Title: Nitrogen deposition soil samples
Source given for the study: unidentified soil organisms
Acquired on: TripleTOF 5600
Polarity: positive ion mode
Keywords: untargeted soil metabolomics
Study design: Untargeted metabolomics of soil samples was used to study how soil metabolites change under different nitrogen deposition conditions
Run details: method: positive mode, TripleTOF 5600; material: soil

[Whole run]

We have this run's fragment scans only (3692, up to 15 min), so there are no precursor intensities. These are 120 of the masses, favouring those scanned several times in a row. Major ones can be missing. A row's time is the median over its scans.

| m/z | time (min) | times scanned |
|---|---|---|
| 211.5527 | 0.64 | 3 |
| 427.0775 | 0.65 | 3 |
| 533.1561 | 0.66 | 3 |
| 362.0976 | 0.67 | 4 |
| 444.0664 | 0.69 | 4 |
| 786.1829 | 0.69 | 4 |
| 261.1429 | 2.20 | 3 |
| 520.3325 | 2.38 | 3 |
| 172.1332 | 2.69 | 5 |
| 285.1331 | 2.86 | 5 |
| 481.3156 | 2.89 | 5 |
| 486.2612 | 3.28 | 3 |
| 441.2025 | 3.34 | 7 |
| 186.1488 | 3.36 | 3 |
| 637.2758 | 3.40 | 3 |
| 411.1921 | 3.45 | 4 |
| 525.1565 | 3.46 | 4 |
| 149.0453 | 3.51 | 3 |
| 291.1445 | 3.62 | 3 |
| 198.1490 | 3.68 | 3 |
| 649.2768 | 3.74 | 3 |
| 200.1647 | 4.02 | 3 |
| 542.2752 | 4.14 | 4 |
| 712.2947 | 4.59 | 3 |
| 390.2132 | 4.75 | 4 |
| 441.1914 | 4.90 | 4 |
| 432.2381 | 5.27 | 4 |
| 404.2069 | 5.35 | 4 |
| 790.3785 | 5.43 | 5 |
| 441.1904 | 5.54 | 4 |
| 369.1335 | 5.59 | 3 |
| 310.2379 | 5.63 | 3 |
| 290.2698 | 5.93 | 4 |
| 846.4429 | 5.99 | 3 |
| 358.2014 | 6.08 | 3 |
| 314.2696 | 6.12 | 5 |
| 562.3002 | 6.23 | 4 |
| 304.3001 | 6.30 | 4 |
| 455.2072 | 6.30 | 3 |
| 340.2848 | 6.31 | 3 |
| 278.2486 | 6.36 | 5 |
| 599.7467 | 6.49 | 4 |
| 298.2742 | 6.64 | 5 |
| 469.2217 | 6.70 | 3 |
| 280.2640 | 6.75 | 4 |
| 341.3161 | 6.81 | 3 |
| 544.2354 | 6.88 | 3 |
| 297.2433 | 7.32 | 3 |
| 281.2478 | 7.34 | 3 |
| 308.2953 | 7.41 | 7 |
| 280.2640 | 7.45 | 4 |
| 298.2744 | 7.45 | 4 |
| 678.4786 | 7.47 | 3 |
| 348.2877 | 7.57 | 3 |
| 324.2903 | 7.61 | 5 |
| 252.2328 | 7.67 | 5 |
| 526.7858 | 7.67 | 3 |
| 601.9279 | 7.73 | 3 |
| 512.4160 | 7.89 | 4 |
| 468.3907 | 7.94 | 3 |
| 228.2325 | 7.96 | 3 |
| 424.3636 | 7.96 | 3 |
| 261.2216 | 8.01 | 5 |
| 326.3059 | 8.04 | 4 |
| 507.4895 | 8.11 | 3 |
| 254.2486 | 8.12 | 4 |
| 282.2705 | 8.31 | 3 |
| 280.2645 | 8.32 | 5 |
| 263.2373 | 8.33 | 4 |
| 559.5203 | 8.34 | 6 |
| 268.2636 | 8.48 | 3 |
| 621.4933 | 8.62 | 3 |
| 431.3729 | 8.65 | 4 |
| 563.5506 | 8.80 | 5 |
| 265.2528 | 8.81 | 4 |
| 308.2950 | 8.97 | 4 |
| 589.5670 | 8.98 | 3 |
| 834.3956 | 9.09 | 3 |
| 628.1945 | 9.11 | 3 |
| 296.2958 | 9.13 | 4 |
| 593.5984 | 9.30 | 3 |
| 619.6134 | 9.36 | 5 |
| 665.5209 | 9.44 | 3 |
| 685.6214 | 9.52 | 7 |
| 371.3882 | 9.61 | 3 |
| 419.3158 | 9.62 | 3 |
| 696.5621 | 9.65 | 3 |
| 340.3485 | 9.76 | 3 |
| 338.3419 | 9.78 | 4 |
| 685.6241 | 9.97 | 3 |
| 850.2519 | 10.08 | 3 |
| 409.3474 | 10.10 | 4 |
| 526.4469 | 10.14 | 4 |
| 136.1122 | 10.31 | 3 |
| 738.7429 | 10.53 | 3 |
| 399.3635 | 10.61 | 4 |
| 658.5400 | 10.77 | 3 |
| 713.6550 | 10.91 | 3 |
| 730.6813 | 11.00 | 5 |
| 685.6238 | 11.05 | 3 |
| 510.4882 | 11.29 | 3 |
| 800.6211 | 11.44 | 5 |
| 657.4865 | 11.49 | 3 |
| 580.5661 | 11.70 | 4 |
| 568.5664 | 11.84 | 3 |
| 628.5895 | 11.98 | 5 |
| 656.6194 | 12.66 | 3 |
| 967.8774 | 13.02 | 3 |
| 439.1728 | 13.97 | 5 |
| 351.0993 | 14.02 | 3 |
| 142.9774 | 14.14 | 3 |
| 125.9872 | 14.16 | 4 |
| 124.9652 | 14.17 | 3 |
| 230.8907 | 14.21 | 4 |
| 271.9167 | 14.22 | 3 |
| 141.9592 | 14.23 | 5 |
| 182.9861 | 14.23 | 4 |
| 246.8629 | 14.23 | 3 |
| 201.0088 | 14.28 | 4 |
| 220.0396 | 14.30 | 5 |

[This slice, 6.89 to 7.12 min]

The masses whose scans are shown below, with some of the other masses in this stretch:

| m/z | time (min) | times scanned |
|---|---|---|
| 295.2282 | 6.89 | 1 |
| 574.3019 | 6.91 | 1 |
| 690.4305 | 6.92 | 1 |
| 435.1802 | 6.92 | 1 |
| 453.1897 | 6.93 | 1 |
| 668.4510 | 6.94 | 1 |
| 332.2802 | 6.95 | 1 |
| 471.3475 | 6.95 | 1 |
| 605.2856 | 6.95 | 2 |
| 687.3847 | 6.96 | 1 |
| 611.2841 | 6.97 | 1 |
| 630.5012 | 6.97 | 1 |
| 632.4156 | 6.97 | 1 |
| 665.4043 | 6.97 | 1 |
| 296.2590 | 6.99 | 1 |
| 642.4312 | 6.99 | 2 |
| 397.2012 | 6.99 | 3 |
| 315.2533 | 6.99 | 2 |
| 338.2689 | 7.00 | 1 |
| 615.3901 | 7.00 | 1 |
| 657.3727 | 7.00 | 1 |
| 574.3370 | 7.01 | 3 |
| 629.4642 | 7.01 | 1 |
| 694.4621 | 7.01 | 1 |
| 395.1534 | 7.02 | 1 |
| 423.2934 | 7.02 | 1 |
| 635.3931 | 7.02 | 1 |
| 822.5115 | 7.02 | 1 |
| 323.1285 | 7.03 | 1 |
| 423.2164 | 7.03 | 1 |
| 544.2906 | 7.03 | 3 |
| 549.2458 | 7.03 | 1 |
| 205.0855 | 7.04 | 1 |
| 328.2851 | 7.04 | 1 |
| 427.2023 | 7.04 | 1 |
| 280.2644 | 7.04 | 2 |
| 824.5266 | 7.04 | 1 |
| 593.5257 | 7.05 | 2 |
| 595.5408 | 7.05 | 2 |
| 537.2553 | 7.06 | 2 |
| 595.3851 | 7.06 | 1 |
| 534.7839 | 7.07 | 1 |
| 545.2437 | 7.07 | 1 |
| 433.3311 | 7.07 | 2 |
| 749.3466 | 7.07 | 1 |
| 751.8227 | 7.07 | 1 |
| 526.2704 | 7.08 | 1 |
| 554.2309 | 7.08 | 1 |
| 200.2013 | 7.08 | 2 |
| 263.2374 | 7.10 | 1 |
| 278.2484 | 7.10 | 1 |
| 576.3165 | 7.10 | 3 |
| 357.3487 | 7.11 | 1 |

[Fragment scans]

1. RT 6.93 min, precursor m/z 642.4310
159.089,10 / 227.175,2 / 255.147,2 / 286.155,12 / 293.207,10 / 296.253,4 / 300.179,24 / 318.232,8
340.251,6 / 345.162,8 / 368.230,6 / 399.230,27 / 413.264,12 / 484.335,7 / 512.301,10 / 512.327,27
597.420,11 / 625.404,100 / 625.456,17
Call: Formula candidates: C33H60N3O9+ 0.15. Mass differences fit NH3 to 625.404.

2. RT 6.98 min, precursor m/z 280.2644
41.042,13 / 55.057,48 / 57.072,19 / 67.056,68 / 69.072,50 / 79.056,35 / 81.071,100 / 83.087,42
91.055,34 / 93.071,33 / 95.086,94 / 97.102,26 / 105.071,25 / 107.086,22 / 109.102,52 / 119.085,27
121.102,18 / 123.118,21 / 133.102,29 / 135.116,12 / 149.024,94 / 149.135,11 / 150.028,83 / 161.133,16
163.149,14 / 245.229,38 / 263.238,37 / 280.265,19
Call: A weak lead: FA 18:2 amide, C18H33NO, [M+H]+.
Annotated peaks:
  280.265 precursor
  263.238 C18H31O+ (NH3 lost)
  245.229 C18H29+ (H2O + NH3 lost)
  163.149 C12H19+
  135.116 C10H15+
  133.102 C10H13+
  123.118 C9H15+
  121.102 C9H13+
  119.085 C9H11+
  109.102 C8H13+
  107.086 C8H11+
  105.071 C8H9+
  97.102 C7H13+
  95.086 C7H11+
  93.071 C7H9+
  91.055 C7H7+
  83.087 C6H11+
  81.071 C6H9+
  79.056 C6H7+
  67.056 C5H7+

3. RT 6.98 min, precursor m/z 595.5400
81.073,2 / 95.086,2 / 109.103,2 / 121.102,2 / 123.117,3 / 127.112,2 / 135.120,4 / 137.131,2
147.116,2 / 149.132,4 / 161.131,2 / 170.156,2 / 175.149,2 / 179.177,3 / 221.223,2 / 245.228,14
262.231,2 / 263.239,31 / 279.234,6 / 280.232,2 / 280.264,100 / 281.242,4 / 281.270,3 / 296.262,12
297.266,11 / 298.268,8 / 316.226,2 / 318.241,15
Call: Ion formula probably C36H71N2O4+.
Annotated peaks:
  318.241 C20H32NO2+
  296.262 C18H34NO2+
  280.264 C18H34NO+
  279.234 C18H31O2+
  263.239 C18H31O+
  245.228 C18H29+

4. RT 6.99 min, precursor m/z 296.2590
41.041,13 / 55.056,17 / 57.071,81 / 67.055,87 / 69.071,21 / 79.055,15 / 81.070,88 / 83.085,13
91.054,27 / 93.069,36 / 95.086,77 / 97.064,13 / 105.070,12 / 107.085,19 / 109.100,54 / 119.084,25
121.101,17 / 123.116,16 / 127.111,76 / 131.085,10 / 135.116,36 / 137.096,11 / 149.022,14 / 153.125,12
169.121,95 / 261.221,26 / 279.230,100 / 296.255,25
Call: Ion formula probably C18H34NO2+. This scan alone may not settle the call.
Annotated peaks:
  261.221 C18H29O+ (H2O + NH3 lost)
  169.121 C10H17O2+
  137.096 C9H13O+
  135.116 C10H15+
  131.085 C10H11+
  127.111 C8H15O+
  123.116 C9H15+
  121.101 C9H13+
  109.100 C8H13+
  107.085 C8H11+
  105.070 C8H9+
  97.064 C6H9O+
  95.086 C7H11+
  93.069 C7H9+
  91.054 C7H7+
  83.085 C6H11+
  81.070 C6H9+
  79.055 C6H7+
  69.071 C5H9+
  67.055 C5H7+
  57.071 C4H9+

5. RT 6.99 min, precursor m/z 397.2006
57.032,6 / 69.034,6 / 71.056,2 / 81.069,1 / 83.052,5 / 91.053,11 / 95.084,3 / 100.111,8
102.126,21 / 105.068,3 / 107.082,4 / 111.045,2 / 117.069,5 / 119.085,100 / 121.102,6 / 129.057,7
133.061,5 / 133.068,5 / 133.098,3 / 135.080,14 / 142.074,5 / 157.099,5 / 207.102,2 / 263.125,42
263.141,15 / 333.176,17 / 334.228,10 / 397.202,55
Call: Ion formula probably C24H29O5+. This scan alone may not settle the call.
Annotated peaks:
  397.202 precursor
  135.080 C9H11O+
  121.102 C9H13+
  119.085 C9H11+
  117.069 C9H9+
  91.053 C7H7+
  69.034 C4H5O+
  57.032 C3H5O+

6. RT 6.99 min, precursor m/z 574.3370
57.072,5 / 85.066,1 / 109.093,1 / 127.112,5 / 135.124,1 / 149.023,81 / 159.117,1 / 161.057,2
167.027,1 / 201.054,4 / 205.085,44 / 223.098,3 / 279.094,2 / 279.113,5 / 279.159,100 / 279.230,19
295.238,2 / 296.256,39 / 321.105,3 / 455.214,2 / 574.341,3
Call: Likely formula C16H22O4 ([2M+NH4]+, ion C32H48NO8+). This ion alone may not settle the call.
Annotated peaks:
  574.341 precursor
  279.159 C16H23O4+
  205.085 C12H13O3+
  201.054 C12H9O3+
  149.023 C8H5O3+
  127.112 C8H15O+

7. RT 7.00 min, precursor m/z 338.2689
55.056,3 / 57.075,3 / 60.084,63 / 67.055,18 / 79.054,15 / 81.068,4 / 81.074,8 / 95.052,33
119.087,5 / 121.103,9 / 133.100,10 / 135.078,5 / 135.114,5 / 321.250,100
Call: Ion formula C20H36NO3+; adduct and structure open. Much of the strong signal is not assigned to this ion.

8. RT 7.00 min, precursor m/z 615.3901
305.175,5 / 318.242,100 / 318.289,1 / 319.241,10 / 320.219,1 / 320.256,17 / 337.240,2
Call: Formula candidates: C36H55O8+ 0.17.

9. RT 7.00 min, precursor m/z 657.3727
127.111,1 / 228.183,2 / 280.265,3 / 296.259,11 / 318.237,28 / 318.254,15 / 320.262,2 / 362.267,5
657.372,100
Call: Likely formula C39H54O7 ([M+Na]+, ion C39H54NaO7+). This ion alone may not settle the call.

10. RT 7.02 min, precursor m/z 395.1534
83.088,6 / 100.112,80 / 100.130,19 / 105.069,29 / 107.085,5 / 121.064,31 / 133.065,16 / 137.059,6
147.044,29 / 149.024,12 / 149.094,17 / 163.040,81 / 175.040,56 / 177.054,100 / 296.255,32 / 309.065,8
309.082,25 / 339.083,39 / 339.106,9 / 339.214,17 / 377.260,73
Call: Ion formula probably C23H23O6+. This scan alone may not settle the call.

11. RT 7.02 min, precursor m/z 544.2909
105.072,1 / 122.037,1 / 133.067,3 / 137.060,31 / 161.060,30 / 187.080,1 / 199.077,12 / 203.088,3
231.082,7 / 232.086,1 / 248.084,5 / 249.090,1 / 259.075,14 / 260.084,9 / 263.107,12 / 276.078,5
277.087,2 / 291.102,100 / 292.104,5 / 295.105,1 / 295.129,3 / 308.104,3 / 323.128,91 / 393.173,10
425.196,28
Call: Likely formula C30H38O8 ([M+NH4]+, ion C30H42NO8+). Likely class: 2-arylbenzofuran flavonoids.
Annotated peaks:
  425.196 C25H29O6+
  323.128 C20H19O4+
  291.102 C19H15O3+
  263.107 C18H15O2+
  259.075 C18H11O2+
  231.082 C17H11O+
  199.077 C13H11O2+
  161.060 C10H9O2+
  137.060 C8H9O2+
Candidates for C30H38O8 [M+NH4]+, with the chance of each:
  COc1cc(C2Oc3c(OC)cc(C=CCOC(=O)CC(C)C)cc3C2COC(=O)CC(C)C)ccc1O 49%
  not listed 51%

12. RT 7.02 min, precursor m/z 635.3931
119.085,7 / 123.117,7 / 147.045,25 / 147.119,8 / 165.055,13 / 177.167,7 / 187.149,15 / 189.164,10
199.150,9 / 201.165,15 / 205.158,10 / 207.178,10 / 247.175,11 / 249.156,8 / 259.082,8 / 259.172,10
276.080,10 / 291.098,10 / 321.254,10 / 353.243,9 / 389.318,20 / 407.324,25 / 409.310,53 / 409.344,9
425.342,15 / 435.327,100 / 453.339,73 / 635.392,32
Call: Comes out with scan 9, and together they fit one molecule, C39H54O7, as [M+Na]+ there and [M+H]+ here. So this ion is probably C39H55O7+.
Annotated peaks:
  635.392 precursor
  453.339 C30H45O3+
  435.327 C30H43O2+
  425.342 C29H45O2+
  409.344 C29H45O+
  409.310 C28H41O2+
  259.172 C17H23O2+
  259.082 C11H15O7+
  205.158 C14H21O+
  201.165 C15H21+
  199.150 C15H19+
  189.164 C14H21+
  187.149 C14H19+
  165.055 C9H9O3+
  147.045 C9H7O2+
  123.117 C9H15+
  119.085 C9H11+

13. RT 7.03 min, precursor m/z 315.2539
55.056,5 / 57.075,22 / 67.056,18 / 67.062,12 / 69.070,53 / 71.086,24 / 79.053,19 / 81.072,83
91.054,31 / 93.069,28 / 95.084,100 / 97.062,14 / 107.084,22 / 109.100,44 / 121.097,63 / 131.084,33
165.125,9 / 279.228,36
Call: Ion formula probably C18H35O4+. This scan alone may not settle the call.

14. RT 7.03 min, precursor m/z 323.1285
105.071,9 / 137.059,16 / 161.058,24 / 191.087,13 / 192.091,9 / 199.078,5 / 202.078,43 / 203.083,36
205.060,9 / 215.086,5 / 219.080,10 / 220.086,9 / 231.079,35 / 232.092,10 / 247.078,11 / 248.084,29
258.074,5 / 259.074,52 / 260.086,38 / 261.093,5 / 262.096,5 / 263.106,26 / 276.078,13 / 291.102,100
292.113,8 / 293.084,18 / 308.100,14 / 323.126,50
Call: Ion formula C20H19O4+; adduct and structure open.
Annotated peaks:
  323.126 precursor
  293.084 C18H13O4+ (C2H6 lost)
  291.102 C19H15O3+ (CH4O lost)
  263.106 C18H15O2+ (C2H4O2 lost)
  261.093 C18H13O2+ (C2H6O2 lost)
  247.078 C17H11O2+ (C3H8O2 lost)
  219.080 C16H11O+
  215.086 C17H11+
  199.078 C13H11O2+
  191.087 C15H11+
  137.059 C8H9O2+
  105.071 C8H9+

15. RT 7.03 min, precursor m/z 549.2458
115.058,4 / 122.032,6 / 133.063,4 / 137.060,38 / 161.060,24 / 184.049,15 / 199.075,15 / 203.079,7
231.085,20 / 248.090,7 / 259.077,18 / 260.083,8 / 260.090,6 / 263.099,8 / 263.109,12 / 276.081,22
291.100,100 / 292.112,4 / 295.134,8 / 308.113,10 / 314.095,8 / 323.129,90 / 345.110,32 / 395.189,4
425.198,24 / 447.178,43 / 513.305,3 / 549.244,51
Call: Comes out with scan 11, and the two masses fit one molecule, C30H38O8, as [M+NH4]+ there and [M+Na]+ here. [M+Na]+ of C30H38O8, probably COc1cc(C2Oc3c(OC)cc(C=CCOC(=O)CC(C)C)cc3C2COC(=O)CC(C)C)ccc1O. Likely class: 2-arylbenzofuran flavonoids.
Annotated peaks:
  549.244 precursor
  345.110 C20H18NaO4+
  259.077 C18H11O2+
  161.060 C10H9O2+
  137.060 C8H9O2+
Candidates for C30H38O8 [M+Na]+, with the chance of each:
  COc1cc(C2Oc3c(OC)cc(C=CCOC(=O)CC(C)C)cc3C2COC(=O)CC(C)C)ccc1O 73%
  not listed 27%

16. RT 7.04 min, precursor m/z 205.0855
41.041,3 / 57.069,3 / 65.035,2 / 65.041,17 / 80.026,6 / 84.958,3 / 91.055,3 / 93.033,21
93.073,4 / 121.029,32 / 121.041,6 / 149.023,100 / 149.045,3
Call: Ion formula C12H13O3+; adduct and structure open. Likely class: Benzene and substituted derivatives.
Annotated peaks:
  149.023 C8H5O3+ (C4H8 lost)
  121.029 C7H5O2+ (C5H8O lost)
  93.033 C6H5O+

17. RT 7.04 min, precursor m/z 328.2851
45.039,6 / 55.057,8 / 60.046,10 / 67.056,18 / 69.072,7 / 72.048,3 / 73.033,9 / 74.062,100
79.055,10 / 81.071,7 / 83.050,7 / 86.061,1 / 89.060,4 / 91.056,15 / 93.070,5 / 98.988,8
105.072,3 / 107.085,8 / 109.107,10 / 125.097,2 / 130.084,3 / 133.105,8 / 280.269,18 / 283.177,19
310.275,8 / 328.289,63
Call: Ion formula C19H38NO3+; adduct and structure open.
Annotated peaks:
  328.289 precursor
  310.275 C19H36NO2+ (H2O lost)
  107.085 C8H11+
  93.070 C7H9+
  83.050 C5H7O+
  81.071 C6H9+
  79.055 C6H7+
  74.062 C3H8NO+
  69.072 C5H9+

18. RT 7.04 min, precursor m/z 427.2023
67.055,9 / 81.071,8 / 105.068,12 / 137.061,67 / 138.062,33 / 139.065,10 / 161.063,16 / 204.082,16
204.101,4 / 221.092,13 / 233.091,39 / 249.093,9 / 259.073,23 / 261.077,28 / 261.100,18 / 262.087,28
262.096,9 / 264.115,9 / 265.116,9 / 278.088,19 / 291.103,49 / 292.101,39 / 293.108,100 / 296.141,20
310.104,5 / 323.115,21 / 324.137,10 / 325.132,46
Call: Fragments with one fitting formula: 81.071 C6H9+, 67.055 C5H7+.

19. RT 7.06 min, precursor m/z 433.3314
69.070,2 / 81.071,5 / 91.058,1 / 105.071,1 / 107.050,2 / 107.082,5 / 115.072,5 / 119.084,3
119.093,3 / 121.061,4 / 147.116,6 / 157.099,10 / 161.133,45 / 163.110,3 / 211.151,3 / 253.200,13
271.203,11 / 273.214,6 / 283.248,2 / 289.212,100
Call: Ion formula C27H45O4+; adduct and structure open. This scan alone may not settle the call.

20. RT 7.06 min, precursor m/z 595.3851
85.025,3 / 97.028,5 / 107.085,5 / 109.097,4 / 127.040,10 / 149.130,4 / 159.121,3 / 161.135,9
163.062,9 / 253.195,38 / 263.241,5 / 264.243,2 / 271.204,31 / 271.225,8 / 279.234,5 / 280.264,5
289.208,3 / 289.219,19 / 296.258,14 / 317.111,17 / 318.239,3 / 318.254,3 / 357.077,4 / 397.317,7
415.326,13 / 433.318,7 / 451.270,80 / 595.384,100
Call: Likely formula C33H54O9 ([M+H]+, ion C33H55O9+). Likely class: Steroids and steroid derivatives.
Annotated peaks:
  595.384 precursor
  451.270 C25H39O7+
  433.318 C23H45O7+
  415.326 C27H43O3+
  289.219 C19H29O2+
  279.234 C18H31O2+
  271.204 C19H27O+
  253.195 C19H25+
  163.062 C6H11O5+
  127.040 C6H7O3+
  107.085 C8H11+
  97.028 C5H5O2+

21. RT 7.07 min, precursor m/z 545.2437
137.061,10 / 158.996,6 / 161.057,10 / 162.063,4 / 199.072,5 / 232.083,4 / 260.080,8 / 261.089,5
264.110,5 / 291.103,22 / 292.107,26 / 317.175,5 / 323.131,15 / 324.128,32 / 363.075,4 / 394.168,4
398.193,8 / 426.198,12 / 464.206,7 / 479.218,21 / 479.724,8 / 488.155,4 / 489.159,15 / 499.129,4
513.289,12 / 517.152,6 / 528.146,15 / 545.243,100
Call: Ion C32H34FN2O5+; neutral C32H33FN2O5, RDBE 17; structure open.
Annotated peaks:
  545.243 precursor
  479.218 C31H28FN2O2+
  464.206 C31H27FNO2+
  394.168 C23H24NO5+
  161.057 C5H9N2O4+

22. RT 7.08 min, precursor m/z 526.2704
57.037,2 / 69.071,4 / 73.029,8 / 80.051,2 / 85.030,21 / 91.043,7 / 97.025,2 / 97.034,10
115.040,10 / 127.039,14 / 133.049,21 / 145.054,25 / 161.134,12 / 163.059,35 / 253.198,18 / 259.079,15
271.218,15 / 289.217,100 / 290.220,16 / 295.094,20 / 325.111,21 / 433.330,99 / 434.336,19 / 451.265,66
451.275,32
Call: Fragments with one fitting formula: 161.134 C12H17+, 85.030 C4H5O2+, 73.029 C3H5O2+.

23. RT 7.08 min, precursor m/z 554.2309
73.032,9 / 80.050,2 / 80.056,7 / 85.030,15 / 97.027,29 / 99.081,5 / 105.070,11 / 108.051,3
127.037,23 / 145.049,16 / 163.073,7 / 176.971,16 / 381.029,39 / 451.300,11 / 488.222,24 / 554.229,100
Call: Fragments with one fitting formula: 105.070 C8H9+, 85.030 C4H5O2+, 80.050 C5H6N+.

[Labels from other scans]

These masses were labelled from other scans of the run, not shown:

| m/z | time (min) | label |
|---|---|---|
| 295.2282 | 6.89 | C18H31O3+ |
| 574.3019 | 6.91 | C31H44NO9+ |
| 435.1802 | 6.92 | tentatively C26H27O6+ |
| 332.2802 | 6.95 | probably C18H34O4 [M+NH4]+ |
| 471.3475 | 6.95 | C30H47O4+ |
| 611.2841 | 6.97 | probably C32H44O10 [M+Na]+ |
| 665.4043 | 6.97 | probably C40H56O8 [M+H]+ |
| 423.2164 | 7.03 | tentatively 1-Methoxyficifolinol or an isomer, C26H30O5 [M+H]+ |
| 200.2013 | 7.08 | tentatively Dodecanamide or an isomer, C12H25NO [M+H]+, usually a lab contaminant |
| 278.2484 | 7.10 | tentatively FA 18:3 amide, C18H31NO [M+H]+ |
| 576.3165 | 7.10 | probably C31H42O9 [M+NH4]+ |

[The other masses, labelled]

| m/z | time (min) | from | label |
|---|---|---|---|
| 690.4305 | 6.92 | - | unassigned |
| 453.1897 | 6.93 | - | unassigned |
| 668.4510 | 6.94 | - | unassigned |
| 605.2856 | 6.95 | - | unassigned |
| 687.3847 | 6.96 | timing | probably [M+Na]+ of the molecule that gives 665.4043 (C40H56O8) |
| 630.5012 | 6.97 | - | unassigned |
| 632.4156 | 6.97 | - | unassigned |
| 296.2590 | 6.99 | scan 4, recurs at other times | tentatively C18H34NO2+ (perhaps background, or a peak's tail) |
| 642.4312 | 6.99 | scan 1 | unassigned |
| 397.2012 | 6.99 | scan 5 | tentatively C24H29O5+ |
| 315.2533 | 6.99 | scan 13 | tentatively C18H35O4+ |
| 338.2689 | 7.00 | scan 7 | probably C20H36NO3+ (the spectrum may be mixed) |
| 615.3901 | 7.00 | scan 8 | unassigned |
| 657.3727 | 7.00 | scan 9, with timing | probably [M+Na]+ of the molecule that gives 635.3931 (C39H54O7) |
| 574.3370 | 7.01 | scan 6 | probably C16H22O4 [2M+NH4]+ |
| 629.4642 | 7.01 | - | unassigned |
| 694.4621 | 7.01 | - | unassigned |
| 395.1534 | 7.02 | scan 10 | tentatively C23H23O6+ |
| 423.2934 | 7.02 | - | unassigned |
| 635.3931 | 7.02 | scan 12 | probably C39H54O7 [M+H]+ |
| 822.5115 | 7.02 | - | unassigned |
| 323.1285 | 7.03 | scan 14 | C20H19O4+ |
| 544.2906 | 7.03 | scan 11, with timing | probably [M+NH4]+ of the molecule that gives 549.2458 (C30H38O8) |
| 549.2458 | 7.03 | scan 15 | likely COc1cc(C2Oc3c(OC)cc(C=CCOC(=O)CC(C)C)cc3C2COC(=O)CC(C)C)ccc1O, C30H38O8 [M+Na]+ |
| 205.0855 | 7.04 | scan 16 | C12H13O3+ |
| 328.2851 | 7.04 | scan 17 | C19H38NO3+ |
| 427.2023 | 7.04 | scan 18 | unassigned |
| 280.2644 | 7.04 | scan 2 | tentatively FA 18:2 amide, C18H33NO [M+H]+ |
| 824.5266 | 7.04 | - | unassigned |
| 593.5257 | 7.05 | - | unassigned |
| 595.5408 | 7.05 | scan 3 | tentatively C36H71N2O4+ |
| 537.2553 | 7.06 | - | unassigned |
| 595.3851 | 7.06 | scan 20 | probably C33H54O9 [M+H]+ |
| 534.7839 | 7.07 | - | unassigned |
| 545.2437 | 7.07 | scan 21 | C32H34FN2O5+ |
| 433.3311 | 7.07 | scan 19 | probably C27H45O4+ |
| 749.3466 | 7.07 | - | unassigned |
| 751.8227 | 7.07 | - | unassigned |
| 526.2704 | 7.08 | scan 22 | unassigned |
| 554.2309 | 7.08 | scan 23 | unassigned |
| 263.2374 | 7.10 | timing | probably [M+H-NH3]+ of the molecule that gives 280.2644 (tentatively FA 18:2 amide) |
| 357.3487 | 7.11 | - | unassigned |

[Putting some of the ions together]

- At 6.97 min, 2 masses probably come from one molecule, C40H56O8: 665.4043 [M+H]+ and 687.3847 [M+Na]+.
- At 7.02 min, 2 masses probably come from one molecule, C39H54O7: 635.3931 [M+H]+ and 657.3727 [M+Na]+.
- At 7.03 min, 2 masses probably come from one molecule, likely COc1cc(C2Oc3c(OC)cc(C=CCOC(=O)CC(C)C)cc3C2COC(=O)CC(C)C)ccc1O (C30H38O8): 549.2458 [M+Na]+ and 544.2906 [M+NH4]+.
- At 7.04 min, 2 masses probably come from one molecule, tentatively FA 18:2 amide (C18H33NO): 280.2644 [M+H]+ and 263.2374 [M+H-NH3]+.